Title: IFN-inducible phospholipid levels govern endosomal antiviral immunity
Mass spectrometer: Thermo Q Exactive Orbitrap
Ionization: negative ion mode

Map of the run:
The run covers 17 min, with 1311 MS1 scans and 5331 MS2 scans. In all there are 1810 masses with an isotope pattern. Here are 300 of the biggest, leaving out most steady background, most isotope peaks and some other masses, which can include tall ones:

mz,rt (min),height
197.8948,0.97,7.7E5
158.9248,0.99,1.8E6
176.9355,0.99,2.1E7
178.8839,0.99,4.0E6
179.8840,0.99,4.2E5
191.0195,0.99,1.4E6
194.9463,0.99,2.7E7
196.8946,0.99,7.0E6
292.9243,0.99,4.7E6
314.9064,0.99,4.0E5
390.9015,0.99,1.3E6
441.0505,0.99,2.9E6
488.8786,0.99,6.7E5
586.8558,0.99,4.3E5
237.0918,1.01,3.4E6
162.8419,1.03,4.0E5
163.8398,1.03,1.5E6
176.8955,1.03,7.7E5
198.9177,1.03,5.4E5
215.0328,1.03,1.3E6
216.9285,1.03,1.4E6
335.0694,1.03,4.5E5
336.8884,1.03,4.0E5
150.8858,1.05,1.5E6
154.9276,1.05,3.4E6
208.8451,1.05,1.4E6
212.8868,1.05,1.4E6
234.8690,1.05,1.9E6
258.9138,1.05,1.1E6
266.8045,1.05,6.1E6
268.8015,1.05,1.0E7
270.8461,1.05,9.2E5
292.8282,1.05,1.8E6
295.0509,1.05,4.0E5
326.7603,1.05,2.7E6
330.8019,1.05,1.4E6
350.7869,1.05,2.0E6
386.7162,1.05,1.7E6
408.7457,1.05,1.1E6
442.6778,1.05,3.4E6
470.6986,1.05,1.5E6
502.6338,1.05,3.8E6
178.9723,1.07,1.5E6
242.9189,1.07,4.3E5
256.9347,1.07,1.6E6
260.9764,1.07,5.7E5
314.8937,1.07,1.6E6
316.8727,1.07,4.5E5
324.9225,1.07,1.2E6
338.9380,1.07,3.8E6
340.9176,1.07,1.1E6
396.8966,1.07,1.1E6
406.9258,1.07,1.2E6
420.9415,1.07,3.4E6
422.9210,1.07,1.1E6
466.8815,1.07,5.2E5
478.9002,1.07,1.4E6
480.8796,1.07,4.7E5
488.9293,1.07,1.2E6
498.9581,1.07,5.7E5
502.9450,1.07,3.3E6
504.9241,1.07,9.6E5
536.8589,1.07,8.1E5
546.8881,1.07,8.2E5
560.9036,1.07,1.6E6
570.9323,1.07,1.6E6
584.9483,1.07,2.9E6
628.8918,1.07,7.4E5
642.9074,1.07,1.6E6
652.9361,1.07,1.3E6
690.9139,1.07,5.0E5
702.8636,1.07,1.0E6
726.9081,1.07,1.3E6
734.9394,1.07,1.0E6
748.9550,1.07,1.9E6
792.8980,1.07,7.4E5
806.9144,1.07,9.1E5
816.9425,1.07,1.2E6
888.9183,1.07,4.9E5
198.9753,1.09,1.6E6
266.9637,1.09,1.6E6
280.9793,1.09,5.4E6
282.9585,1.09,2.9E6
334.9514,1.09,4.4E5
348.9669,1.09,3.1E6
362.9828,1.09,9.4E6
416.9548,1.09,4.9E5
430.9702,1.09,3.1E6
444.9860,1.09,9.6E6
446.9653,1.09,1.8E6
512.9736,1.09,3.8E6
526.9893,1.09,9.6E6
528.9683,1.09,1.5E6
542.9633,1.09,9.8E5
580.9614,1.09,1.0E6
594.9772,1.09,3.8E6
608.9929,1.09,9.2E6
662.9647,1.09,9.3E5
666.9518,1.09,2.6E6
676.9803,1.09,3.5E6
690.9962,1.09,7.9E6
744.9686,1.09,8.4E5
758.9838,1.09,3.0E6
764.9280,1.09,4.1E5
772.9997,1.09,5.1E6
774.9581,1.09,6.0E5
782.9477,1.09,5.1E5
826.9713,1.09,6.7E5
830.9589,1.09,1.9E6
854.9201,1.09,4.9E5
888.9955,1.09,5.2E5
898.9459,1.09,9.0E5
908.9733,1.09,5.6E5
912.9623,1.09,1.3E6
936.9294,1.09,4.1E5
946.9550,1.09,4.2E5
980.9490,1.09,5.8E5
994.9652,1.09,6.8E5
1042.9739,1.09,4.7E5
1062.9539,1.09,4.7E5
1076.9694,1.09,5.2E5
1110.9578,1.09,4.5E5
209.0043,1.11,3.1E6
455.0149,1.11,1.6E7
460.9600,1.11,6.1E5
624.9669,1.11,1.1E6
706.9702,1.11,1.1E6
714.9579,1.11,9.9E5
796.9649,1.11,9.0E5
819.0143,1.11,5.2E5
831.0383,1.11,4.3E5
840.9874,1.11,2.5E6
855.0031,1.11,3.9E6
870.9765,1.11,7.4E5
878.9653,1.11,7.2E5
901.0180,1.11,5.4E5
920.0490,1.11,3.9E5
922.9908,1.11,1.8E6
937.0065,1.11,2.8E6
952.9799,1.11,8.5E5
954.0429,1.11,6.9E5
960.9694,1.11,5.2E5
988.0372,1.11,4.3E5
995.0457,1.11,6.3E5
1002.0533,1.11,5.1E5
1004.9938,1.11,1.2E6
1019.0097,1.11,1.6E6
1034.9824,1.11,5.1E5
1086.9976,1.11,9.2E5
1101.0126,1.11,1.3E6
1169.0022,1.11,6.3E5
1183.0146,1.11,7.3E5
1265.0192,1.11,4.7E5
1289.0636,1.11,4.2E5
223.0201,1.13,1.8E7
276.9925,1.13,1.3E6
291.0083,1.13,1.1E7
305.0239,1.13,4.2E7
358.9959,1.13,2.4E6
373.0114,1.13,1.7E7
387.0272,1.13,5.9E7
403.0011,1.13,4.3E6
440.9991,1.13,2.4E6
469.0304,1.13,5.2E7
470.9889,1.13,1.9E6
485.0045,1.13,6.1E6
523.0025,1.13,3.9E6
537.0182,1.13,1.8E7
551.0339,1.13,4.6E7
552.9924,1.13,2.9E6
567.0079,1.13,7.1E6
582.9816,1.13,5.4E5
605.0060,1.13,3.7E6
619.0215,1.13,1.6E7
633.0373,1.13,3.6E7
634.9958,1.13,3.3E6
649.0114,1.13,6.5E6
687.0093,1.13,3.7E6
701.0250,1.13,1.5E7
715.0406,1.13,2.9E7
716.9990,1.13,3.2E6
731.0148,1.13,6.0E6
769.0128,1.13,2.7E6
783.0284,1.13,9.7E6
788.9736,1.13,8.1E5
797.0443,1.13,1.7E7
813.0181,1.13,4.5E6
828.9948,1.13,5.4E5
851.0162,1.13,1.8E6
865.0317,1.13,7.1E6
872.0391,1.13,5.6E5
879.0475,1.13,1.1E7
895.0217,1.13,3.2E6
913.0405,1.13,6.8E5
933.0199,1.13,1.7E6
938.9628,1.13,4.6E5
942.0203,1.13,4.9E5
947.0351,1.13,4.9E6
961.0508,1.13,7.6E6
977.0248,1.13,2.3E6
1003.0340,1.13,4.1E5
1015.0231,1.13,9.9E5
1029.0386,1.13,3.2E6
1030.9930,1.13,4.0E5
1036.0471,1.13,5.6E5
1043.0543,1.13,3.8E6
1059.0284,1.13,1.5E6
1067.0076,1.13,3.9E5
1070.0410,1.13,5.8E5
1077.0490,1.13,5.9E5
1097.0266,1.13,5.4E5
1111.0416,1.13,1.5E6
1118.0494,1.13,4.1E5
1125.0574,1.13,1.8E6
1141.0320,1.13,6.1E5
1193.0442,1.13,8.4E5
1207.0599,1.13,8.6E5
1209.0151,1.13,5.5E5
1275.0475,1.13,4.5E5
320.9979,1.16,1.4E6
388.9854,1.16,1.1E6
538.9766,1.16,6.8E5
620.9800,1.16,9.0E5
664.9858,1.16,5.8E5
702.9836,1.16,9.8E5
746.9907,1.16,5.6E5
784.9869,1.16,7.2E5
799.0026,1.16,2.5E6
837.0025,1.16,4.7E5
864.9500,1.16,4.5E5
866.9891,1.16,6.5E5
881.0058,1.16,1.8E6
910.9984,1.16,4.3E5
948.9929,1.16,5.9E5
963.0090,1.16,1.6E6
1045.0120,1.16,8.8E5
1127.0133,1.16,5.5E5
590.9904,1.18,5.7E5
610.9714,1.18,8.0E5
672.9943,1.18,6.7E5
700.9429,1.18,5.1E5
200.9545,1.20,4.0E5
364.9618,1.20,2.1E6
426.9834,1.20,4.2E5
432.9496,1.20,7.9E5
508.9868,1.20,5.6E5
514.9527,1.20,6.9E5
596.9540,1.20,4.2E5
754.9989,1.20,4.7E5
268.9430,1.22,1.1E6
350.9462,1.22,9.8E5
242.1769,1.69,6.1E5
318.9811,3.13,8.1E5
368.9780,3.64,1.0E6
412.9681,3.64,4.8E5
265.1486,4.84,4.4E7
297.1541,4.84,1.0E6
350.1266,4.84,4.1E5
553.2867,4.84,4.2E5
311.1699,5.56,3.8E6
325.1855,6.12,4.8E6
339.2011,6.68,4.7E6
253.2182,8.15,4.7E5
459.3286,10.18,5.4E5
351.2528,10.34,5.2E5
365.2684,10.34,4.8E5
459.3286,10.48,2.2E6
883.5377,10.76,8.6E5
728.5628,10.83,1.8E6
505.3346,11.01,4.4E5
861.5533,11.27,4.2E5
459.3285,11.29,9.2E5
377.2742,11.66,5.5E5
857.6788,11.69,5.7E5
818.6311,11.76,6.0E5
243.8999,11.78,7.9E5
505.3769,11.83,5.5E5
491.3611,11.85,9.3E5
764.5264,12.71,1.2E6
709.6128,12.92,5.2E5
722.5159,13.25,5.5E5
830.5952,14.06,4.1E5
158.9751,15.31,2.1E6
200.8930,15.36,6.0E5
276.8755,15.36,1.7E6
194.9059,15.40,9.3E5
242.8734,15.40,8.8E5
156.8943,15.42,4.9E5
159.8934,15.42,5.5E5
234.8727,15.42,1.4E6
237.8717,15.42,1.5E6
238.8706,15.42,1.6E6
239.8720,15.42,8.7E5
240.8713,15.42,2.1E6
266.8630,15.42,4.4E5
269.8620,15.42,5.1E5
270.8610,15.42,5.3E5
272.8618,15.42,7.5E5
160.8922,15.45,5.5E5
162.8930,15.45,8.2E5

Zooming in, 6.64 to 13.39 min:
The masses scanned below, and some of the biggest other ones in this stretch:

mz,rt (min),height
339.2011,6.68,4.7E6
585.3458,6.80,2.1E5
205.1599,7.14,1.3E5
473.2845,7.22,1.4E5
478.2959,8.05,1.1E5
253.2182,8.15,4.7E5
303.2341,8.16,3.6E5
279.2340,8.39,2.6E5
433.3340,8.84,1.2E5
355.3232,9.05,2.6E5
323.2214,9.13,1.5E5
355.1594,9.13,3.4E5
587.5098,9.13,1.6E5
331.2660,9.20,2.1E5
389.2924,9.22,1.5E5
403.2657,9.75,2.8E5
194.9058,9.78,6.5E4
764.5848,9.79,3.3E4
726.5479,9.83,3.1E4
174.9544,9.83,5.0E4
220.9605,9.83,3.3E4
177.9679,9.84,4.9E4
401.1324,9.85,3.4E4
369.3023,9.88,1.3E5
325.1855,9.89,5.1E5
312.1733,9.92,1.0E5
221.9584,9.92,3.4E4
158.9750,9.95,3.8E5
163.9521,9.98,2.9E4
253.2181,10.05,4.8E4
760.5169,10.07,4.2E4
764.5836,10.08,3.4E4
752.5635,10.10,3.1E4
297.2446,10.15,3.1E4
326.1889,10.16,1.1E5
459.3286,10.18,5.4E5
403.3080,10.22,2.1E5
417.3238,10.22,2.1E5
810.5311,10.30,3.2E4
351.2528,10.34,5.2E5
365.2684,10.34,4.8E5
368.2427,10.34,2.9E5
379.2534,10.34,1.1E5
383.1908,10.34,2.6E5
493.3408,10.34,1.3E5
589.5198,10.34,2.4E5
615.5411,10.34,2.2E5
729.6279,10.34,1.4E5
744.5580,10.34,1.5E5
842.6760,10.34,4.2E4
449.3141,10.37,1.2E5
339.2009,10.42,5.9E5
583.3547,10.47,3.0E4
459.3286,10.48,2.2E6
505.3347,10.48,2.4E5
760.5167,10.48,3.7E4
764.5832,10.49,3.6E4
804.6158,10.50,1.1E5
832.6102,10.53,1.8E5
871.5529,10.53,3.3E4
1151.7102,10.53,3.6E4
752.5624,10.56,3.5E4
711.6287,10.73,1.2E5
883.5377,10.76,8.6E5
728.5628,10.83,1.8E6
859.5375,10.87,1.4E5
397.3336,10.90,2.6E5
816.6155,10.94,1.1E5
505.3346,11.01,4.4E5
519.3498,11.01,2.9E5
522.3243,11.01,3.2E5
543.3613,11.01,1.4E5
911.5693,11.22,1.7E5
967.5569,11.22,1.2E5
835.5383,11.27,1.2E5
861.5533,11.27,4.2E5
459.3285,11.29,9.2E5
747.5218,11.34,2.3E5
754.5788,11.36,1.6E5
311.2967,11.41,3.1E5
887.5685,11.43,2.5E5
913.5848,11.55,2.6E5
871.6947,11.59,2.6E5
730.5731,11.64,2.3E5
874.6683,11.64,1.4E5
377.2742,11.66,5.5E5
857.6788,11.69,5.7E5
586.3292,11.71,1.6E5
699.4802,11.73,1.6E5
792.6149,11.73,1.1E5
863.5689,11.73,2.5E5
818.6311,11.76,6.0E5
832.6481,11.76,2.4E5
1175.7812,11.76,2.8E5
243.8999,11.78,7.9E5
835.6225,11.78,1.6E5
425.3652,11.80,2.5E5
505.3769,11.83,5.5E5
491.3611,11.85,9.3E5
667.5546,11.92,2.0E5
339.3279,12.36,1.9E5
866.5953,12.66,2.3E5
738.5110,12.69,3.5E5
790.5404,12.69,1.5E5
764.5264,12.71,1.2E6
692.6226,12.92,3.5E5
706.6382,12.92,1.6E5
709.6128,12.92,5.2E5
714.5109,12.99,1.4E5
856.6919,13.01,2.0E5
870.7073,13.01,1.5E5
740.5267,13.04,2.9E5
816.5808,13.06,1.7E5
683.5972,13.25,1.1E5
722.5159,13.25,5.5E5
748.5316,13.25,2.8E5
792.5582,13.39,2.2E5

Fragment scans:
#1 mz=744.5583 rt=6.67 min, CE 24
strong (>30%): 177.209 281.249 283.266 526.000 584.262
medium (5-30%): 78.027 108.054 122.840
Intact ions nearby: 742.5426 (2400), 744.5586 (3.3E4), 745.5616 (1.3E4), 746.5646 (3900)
Likely formula C41H80NO8P ([M-H]-, ion C41H79NO8P-). Much of the strong signal is not assigned to this ion.

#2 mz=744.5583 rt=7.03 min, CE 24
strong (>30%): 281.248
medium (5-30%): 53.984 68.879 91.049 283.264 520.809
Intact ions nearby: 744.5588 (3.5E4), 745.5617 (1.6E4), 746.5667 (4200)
[M-H]- of PE 36:1, C41H80NO8P. Estimated probability 0.91.
Fragment ions:
281.248: C18H33O2-
283.264: C18H35O2-

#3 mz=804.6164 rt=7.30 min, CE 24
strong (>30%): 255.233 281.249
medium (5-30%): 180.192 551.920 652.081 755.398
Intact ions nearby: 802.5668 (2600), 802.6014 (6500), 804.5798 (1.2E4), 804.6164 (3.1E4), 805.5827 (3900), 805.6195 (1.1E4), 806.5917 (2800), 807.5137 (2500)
A weak lead: PC O-34:1, C42H84NO7P, [M+CH3COO]-. Estimated probability 0.63.
Fragment ions:
255.233: C16H31O2-
281.249: C18H33O2-

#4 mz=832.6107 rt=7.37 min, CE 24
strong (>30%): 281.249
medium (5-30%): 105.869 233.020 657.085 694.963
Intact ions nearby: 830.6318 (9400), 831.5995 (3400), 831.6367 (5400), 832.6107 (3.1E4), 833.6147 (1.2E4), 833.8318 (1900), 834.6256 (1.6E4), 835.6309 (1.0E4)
Likely the lipid PC 36:1 (C44H86NO8P, [M+HCOO]-).

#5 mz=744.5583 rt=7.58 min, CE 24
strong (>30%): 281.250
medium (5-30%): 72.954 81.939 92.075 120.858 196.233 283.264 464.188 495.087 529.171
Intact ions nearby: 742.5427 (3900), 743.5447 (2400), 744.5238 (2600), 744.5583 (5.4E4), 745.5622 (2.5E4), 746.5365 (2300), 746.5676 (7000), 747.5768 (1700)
Likely the lipid PE 36:1 (C41H80NO8P, [M-H]-). Estimated probability 0.84.
Fragment ions:
281.250: C18H33O2-
283.264: C18H35O2-

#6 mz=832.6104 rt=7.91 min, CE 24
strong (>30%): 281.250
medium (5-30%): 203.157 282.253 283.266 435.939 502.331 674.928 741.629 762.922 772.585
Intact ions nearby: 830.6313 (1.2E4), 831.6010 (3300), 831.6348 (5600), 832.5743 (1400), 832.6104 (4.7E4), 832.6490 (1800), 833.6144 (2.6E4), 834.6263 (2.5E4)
Level 3: PC 18:0_18:1 | C44H86NO8P | [M+HCOO]-.
Fragment ions:
281.250: C18H33O2-
502.331: C26H49NO6P-
772.585: C43H83NO8P- loss of C2H4O2

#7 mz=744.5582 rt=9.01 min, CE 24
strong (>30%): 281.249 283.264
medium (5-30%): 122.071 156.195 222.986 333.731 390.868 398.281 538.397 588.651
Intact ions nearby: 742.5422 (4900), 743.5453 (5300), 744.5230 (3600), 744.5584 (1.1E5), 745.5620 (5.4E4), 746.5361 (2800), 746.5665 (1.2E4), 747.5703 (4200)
[M-H]- of PE 36:1, C41H80NO8P. Estimated probability 0.91.
Fragment ions:
281.249: C18H33O2-
283.264: C18H35O2-

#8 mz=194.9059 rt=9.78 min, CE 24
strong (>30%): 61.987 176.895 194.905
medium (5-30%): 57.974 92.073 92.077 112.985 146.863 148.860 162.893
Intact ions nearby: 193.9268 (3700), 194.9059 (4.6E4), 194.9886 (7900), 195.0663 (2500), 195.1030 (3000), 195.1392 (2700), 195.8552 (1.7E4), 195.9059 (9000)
Likely inorganic or metal-containing ion. Estimated probability 0.80.

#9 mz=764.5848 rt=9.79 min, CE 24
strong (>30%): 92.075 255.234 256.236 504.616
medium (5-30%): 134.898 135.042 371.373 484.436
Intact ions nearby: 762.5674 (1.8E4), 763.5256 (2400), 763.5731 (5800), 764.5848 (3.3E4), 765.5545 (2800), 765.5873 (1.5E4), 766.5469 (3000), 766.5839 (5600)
A weak lead: PC O-32:0, C40H82NO7P, [M+HCOO]-.

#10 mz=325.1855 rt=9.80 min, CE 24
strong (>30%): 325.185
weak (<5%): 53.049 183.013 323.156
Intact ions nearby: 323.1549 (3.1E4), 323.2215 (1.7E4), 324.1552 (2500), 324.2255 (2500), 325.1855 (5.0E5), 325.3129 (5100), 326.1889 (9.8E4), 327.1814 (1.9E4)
Composition C18H29O3S-; not identified further. A better scan would help confirm this.

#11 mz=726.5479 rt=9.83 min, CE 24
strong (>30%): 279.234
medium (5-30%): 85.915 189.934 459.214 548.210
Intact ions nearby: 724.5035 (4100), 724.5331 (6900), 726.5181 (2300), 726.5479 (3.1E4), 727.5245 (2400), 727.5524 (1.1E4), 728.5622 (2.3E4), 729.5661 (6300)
Likely the lipid PE O-36:3 (C41H78NO7P, [M-H]-). Estimated probability 0.81.
Fragment ions:
279.234: C18H31O2-

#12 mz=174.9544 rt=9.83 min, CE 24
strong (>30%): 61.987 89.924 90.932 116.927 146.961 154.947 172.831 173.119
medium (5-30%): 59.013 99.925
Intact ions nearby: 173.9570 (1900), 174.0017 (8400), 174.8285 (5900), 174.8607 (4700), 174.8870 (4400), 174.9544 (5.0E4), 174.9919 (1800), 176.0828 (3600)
Likely inorganic or metal-containing ion. Estimated probability 0.80.

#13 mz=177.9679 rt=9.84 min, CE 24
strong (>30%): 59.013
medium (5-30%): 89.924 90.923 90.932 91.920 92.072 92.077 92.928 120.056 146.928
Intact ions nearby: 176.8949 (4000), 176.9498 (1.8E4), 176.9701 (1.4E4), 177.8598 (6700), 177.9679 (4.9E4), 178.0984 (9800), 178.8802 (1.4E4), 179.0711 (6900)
Likely inorganic or metal-containing ion. Estimated probability 0.80.

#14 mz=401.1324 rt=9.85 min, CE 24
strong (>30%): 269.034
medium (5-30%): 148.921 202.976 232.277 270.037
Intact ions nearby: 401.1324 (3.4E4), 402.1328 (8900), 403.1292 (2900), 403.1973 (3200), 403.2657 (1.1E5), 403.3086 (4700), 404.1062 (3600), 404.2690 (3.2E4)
Formula candidates: C17H26N2O5PS-, score 0.10. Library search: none.

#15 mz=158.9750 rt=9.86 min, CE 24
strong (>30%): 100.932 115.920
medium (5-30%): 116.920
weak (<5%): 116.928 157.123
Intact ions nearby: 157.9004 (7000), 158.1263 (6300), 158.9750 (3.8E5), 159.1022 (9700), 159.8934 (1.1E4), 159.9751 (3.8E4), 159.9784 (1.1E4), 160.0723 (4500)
Likely inorganic or metal-containing ion. Estimated probability 0.80.

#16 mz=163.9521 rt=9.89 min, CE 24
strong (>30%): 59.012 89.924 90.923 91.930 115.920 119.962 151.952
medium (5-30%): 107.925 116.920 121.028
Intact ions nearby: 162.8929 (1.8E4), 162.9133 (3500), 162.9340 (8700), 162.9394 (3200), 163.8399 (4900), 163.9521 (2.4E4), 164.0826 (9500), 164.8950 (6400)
Likely inorganic or metal-containing ion. Estimated probability 0.80.

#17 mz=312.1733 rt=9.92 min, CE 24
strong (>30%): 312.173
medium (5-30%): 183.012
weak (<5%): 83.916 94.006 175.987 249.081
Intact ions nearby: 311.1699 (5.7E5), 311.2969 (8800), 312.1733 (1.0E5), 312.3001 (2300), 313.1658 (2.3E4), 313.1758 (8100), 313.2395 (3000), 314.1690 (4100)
Best ion formula, uncertain: C17H27O3S-. The selected precursor is its M+1 isotope peak. Estimated probability 0.81.

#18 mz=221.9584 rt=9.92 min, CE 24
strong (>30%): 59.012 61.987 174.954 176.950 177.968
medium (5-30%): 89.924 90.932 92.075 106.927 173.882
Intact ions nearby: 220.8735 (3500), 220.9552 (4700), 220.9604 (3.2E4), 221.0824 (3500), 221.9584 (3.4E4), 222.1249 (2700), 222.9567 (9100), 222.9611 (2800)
Likely inorganic or metal-containing ion. Estimated probability 0.80.

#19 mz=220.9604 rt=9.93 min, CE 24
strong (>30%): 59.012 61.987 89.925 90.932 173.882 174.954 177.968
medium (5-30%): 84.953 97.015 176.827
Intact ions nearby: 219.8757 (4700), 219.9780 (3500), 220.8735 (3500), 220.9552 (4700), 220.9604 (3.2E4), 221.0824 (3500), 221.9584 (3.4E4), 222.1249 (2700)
Likely inorganic or metal-containing ion. Estimated probability 0.80.

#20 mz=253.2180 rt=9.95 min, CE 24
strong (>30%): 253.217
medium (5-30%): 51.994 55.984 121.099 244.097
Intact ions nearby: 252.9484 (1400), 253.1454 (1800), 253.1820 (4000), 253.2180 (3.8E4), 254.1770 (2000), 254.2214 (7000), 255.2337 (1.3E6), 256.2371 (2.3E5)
Best ion formula, uncertain: C16H29O2-.

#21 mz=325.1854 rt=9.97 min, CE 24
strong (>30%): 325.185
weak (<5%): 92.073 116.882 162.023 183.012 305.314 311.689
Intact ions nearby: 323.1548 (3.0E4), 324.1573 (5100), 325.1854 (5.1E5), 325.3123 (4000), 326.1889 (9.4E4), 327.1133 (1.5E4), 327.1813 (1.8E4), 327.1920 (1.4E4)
Composition C18H29O3S-; not identified further. A better scan would help confirm this.

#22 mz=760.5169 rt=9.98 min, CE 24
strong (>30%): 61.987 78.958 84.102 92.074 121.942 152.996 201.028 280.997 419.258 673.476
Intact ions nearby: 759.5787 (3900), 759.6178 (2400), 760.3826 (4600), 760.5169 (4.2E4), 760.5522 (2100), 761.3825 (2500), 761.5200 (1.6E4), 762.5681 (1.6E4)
Best ion formula, uncertain: C40H75NO10P-.

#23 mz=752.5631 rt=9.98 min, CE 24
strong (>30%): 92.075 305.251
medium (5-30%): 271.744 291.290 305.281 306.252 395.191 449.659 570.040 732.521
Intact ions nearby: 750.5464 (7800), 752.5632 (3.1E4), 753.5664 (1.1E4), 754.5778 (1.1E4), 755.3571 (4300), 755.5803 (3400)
Best ion formula, uncertain: C43H79NO7P-. Much of the strong signal is not assigned to this ion.

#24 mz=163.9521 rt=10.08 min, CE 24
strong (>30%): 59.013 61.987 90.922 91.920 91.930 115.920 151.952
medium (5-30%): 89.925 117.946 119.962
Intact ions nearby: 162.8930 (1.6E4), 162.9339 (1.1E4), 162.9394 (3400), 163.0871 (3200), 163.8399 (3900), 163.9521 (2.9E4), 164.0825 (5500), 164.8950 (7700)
Likely inorganic or metal-containing ion. Estimated probability 0.80.

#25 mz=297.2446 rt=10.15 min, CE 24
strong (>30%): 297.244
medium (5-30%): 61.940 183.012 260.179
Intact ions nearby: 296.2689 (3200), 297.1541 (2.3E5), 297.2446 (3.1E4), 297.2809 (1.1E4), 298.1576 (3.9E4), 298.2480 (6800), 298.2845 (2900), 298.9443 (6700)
Best ion formula, uncertain: C18H33O3-. The spectrum may be mixed.

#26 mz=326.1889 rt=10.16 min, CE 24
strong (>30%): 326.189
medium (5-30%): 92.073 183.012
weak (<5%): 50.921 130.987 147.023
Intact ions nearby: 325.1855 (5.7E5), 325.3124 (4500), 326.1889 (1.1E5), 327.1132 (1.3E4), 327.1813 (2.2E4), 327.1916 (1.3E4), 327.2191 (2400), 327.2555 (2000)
Composition C18H29O3S-; not identified further. The selected precursor is its M+1 isotope peak.

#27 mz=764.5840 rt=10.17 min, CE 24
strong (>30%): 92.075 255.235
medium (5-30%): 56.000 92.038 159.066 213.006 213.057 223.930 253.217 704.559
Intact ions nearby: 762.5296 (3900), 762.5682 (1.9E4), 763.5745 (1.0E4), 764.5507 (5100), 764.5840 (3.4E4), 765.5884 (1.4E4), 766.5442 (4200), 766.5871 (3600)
Best ion formula, uncertain: C41H83NO9P-. A better scan would help confirm this.

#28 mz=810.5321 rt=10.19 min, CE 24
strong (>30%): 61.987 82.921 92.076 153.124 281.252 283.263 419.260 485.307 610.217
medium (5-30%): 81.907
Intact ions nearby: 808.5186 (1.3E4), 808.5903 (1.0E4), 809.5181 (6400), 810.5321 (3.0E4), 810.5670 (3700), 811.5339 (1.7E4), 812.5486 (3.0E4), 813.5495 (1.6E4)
Best ion formula, uncertain: C44H77NO10P-.

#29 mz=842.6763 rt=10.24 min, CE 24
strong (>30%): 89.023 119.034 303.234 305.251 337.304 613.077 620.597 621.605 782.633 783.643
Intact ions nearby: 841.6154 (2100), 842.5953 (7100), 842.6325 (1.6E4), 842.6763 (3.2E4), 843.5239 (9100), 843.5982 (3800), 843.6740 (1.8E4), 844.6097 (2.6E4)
Best ion formula, uncertain: C48H92NO10-.

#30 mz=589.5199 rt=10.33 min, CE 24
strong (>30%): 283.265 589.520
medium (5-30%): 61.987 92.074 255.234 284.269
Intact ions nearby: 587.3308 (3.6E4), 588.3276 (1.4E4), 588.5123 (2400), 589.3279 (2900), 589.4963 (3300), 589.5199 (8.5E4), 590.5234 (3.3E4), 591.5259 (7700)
Composition C36H70NaO4-; not identified further. This ion alone may not settle the call. Estimated probability 0.97.
Fragment ions:
255.234: C16H31O2-
283.265: C18H35O2-
589.520: C36H70NaO4- (precursor)

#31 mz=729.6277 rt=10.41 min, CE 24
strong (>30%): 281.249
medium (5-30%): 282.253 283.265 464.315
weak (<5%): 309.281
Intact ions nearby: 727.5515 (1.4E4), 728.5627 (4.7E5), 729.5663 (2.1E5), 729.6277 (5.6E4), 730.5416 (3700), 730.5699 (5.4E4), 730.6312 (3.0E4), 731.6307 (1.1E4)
Formula candidates: C43H85O8-, score 0.79. Assuming C43H85O8-: assigned product ions: 309.281 C20H37O2-, 283.265 C18H35O2-, 281.249 C18H33O2-. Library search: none. The spectrum may be mixed.

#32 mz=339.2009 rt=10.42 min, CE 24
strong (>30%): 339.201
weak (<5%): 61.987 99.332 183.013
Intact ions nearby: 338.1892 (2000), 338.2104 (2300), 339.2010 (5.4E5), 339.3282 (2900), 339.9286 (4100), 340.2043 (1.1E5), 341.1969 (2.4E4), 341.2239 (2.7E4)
Best ion formula, uncertain: C19H31O3S-. A better scan would help confirm this.

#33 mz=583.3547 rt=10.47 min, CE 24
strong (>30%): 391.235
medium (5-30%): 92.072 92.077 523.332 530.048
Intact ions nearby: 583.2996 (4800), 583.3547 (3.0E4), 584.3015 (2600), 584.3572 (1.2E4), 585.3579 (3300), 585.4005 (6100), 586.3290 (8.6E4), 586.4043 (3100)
Precursor loses C2H4O2 to 523.332. No confident formula. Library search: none.

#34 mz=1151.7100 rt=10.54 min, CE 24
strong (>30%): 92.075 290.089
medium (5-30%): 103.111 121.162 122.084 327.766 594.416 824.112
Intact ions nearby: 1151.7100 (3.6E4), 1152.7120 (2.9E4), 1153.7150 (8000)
Likely formula C57H104N2O21 ([M-H]-, ion C57H103N2O21-). Much of the strong signal is not assigned to this ion.

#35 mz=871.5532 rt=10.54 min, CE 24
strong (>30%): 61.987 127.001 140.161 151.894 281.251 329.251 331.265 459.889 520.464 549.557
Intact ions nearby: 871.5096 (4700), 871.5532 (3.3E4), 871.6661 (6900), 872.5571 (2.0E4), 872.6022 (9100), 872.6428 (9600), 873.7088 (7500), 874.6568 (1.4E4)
Best ion formula, uncertain: C50H80O10P-. Much of the strong signal is not assigned to this ion.

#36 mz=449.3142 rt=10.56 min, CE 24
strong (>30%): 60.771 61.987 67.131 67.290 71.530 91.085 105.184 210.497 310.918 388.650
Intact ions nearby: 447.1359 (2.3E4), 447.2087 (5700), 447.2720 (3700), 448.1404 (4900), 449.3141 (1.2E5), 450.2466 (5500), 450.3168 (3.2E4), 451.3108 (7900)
Best ion formula, uncertain: C23H45O8-. May be an in-source fragment. Much of the strong signal is not assigned to this ion.

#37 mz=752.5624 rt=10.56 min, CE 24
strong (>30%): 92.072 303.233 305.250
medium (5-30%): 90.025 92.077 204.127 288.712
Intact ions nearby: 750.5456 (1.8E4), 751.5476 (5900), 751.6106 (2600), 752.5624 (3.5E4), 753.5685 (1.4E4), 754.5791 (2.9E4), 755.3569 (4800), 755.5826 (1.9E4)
Best ion formula, uncertain: C43H79NO7P-. Estimated probability 0.63.
Fragment ions:
92.072: C3H10NO2-
303.233: C20H31O2-

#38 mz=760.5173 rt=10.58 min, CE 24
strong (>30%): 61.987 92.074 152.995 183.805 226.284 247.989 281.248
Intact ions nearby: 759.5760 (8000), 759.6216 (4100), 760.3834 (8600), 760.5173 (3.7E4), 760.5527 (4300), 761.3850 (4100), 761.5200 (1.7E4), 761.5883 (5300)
Best ion formula, uncertain: C40H75NO10P-.

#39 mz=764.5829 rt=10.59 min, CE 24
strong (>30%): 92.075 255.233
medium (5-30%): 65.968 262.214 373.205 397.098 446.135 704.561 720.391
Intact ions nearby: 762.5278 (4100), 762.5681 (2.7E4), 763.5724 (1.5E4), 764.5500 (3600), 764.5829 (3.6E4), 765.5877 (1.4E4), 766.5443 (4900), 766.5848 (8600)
A weak lead: PC O-31:0, C39H80NO7P, [M+CH3COO]-. A better scan would help confirm this. Estimated probability 0.67.
Fragment ions:
255.233: C16H31O2-
704.561: C39H79NO7P- loss of C2H4O2

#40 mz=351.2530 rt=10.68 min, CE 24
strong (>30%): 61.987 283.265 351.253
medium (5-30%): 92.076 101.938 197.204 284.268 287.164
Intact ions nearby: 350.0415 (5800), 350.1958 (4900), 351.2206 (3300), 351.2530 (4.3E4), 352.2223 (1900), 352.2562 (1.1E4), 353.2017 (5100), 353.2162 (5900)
Composition C19H36NaO4-; not identified further. This ion alone may not settle the call. Much of the strong signal is not assigned to this ion.

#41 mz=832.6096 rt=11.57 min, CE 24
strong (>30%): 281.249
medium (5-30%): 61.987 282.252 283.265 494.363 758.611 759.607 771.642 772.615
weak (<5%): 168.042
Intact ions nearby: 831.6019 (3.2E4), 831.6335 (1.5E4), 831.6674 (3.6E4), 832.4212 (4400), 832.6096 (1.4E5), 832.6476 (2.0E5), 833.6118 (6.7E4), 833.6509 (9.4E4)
Likely formula C44H86NO8P ([M+HCOO]-, ion C45H87NO10P-). Estimated probability 0.95.
Fragment ions:
281.249: C18H33O2-
283.265: C18H35O2-
494.363: C25H53NO6P-
758.611: C43H85NO7P- loss of C2H2O3

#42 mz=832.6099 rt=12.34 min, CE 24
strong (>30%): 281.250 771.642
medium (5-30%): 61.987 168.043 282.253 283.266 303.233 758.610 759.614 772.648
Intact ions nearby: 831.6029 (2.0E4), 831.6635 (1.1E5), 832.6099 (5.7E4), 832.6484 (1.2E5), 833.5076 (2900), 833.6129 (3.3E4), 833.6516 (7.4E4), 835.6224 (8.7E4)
Likely formula C44H86NO8P ([M+HCOO]-, ion C45H87NO10P-). Estimated probability 0.90. Likely class: Glycerophospholipids. A better scan would help confirm this. The spectrum may be mixed.
Fragment ions:
168.043: C4H11NO4P-
281.250: C18H33O2-
303.233: C20H31O2-
758.610: C43H85NO7P- loss of C2H2O3

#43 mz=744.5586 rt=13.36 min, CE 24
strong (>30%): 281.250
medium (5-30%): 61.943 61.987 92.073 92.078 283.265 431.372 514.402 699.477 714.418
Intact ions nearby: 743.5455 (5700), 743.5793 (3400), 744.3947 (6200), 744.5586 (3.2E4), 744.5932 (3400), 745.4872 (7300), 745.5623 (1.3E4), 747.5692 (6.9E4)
Composition C41H79NO8P-; not identified further. Estimated probability 0.90.
Fragment ions:
92.073: C3H10NO2-
281.250: C18H33O2-
283.265: C18H35O2-

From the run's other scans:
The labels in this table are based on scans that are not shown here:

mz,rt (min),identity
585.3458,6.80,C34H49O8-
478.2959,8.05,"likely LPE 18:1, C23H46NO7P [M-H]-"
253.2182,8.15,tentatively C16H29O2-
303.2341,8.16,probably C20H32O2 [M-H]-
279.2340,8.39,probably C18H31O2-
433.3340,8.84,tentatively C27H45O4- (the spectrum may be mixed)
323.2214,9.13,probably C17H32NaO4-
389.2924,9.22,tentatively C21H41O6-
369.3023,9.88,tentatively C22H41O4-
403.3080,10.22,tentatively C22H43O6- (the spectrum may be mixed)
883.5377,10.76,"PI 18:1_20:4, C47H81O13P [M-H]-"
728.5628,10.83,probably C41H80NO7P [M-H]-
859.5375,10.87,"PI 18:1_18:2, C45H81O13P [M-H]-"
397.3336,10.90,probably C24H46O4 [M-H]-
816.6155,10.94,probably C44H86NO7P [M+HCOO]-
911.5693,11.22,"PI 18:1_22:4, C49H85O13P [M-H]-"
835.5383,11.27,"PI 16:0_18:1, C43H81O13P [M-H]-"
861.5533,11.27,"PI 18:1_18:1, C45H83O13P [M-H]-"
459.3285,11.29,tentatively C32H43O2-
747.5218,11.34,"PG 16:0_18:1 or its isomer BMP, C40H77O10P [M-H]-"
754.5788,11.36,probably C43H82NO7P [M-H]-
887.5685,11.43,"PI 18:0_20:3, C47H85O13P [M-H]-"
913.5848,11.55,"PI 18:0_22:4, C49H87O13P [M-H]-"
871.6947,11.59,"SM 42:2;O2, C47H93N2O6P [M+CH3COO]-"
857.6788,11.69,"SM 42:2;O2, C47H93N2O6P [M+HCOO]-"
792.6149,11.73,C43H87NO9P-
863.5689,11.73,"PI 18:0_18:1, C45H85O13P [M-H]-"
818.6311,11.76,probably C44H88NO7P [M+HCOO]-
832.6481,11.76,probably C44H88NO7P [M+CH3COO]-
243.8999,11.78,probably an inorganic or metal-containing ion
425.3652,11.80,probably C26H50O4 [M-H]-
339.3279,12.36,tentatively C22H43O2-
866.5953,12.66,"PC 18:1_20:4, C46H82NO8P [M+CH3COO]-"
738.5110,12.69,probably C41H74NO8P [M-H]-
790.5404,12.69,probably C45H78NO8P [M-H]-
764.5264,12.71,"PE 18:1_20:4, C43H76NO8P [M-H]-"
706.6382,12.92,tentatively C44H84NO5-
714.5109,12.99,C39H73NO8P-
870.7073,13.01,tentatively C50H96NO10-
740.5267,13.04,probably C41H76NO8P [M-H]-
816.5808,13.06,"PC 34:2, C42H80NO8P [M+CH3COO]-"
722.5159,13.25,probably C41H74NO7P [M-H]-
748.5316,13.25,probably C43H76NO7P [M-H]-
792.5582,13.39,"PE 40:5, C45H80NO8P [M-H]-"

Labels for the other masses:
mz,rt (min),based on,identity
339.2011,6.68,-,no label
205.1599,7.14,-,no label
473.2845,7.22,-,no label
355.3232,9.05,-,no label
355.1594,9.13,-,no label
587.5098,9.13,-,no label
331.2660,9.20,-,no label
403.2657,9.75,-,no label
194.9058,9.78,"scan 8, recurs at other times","probably an inorganic or metal-containing ion (perhaps background, or a peak's tail)"
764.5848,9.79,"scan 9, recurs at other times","tentatively PC O-32:0, C40H82NO7P [M+HCOO]- (perhaps background, or a peak's tail)"
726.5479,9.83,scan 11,"likely PE O-36:3, C41H78NO7P [M-H]-"
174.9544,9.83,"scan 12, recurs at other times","probably an inorganic or metal-containing ion (perhaps background, or a peak's tail)"
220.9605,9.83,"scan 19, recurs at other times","probably an inorganic or metal-containing ion (perhaps background, or a peak's tail)"
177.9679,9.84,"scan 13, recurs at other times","probably an inorganic or metal-containing ion (perhaps background, or a peak's tail)"
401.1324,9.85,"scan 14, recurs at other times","no label (perhaps background, or a peak's tail)"
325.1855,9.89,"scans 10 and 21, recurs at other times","probably C18H29O3S- (perhaps background, or a peak's tail)"
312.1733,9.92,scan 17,perhaps an isotope peak of C17H27O3S-
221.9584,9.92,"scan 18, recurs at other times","probably an inorganic or metal-containing ion (perhaps background, or a peak's tail)"
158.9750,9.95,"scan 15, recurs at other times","probably an inorganic or metal-containing ion (perhaps background, or a peak's tail)"
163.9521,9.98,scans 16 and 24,probably an inorganic or metal-containing ion
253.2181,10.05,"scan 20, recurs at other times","tentatively C16H29O2- (perhaps background, or a peak's tail)"
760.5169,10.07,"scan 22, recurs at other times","tentatively C40H75NO10P- (perhaps background, or a peak's tail)"
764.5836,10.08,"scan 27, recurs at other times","tentatively C41H83NO9P- (perhaps background, or a peak's tail)"
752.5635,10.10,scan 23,tentatively C43H79NO7P- (the spectrum may be mixed)
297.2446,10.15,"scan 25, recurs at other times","tentatively C18H33O3- (the spectrum may be mixed) (perhaps background, or a peak's tail)"
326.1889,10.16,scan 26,perhaps an isotope peak of C18H29O3S-
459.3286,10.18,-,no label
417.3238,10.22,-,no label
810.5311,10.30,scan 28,tentatively C44H77NO10P-
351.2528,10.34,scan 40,probably C19H36NaO4- (the spectrum may be mixed)
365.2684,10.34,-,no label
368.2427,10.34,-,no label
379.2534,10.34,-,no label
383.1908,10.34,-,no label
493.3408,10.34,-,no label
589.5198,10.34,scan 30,probably C36H70NaO4-
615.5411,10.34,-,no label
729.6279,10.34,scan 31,no label
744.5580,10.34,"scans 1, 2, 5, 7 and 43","PE 36:1, C41H80NO8P [M-H]-"
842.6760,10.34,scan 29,tentatively C48H92NO10-
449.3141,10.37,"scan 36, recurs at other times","tentatively C23H45O8- (the spectrum may be mixed) (perhaps background, or a peak's tail)"
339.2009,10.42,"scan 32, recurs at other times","tentatively C19H31O3S- (perhaps background, or a peak's tail)"
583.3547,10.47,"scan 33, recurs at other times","no label (perhaps background, or a peak's tail)"
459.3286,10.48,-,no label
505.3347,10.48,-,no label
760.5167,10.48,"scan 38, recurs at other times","tentatively C40H75NO10P- (perhaps background, or a peak's tail)"
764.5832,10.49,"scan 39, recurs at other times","tentatively PC O-31:0, C39H80NO7P [M+CH3COO]- (perhaps background, or a peak's tail)"
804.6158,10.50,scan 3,"tentatively PC O-34:1, C42H84NO7P [M+CH3COO]-"
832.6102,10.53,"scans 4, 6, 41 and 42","likely PC 36:1, C44H86NO8P [M+HCOO]-"
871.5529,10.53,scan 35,tentatively C50H80O10P- (the spectrum may be mixed)
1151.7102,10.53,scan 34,probably C57H104N2O21 [M-H]- (the spectrum may be mixed)
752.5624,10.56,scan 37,tentatively C43H79NO7P-
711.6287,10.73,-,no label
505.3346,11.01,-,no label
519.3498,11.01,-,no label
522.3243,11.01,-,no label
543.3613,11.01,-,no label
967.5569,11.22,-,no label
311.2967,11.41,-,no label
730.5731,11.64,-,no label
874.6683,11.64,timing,probably [M+NO3]- of the molecule that gives 857.6788 (SM 42:2;O2)
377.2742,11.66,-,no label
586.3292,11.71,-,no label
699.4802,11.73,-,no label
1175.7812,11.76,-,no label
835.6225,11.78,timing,probably [M+NO3]- of the molecule that gives 818.6311 (C44H88NO7P)
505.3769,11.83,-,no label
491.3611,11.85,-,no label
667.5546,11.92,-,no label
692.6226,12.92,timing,probably [M+HCOO]- of the molecule that gives 706.6382 (tentatively C42H81NO3)
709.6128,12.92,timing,probably [M+NO3]- of the molecule that gives 706.6382 (tentatively C42H81NO3)
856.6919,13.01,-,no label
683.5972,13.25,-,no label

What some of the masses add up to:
- At 11.69 min, 2 masses probably come from one molecule, SM 42:2;O2 (C47H93N2O6P): 857.6788 [M+HCOO]- and 874.6683 [M+NO3]-.
- At 11.76 min, 2 masses probably come from one molecule, C44H88NO7P: 818.6311 [M+HCOO]- and 835.6225 [M+NO3]-.
- At 12.92 min, 3 masses probably come from one molecule, C42H81NO3: 706.6382 [M+CH3COO]-, 692.6226 [M+HCOO]- and 709.6128 [M+NO3]-.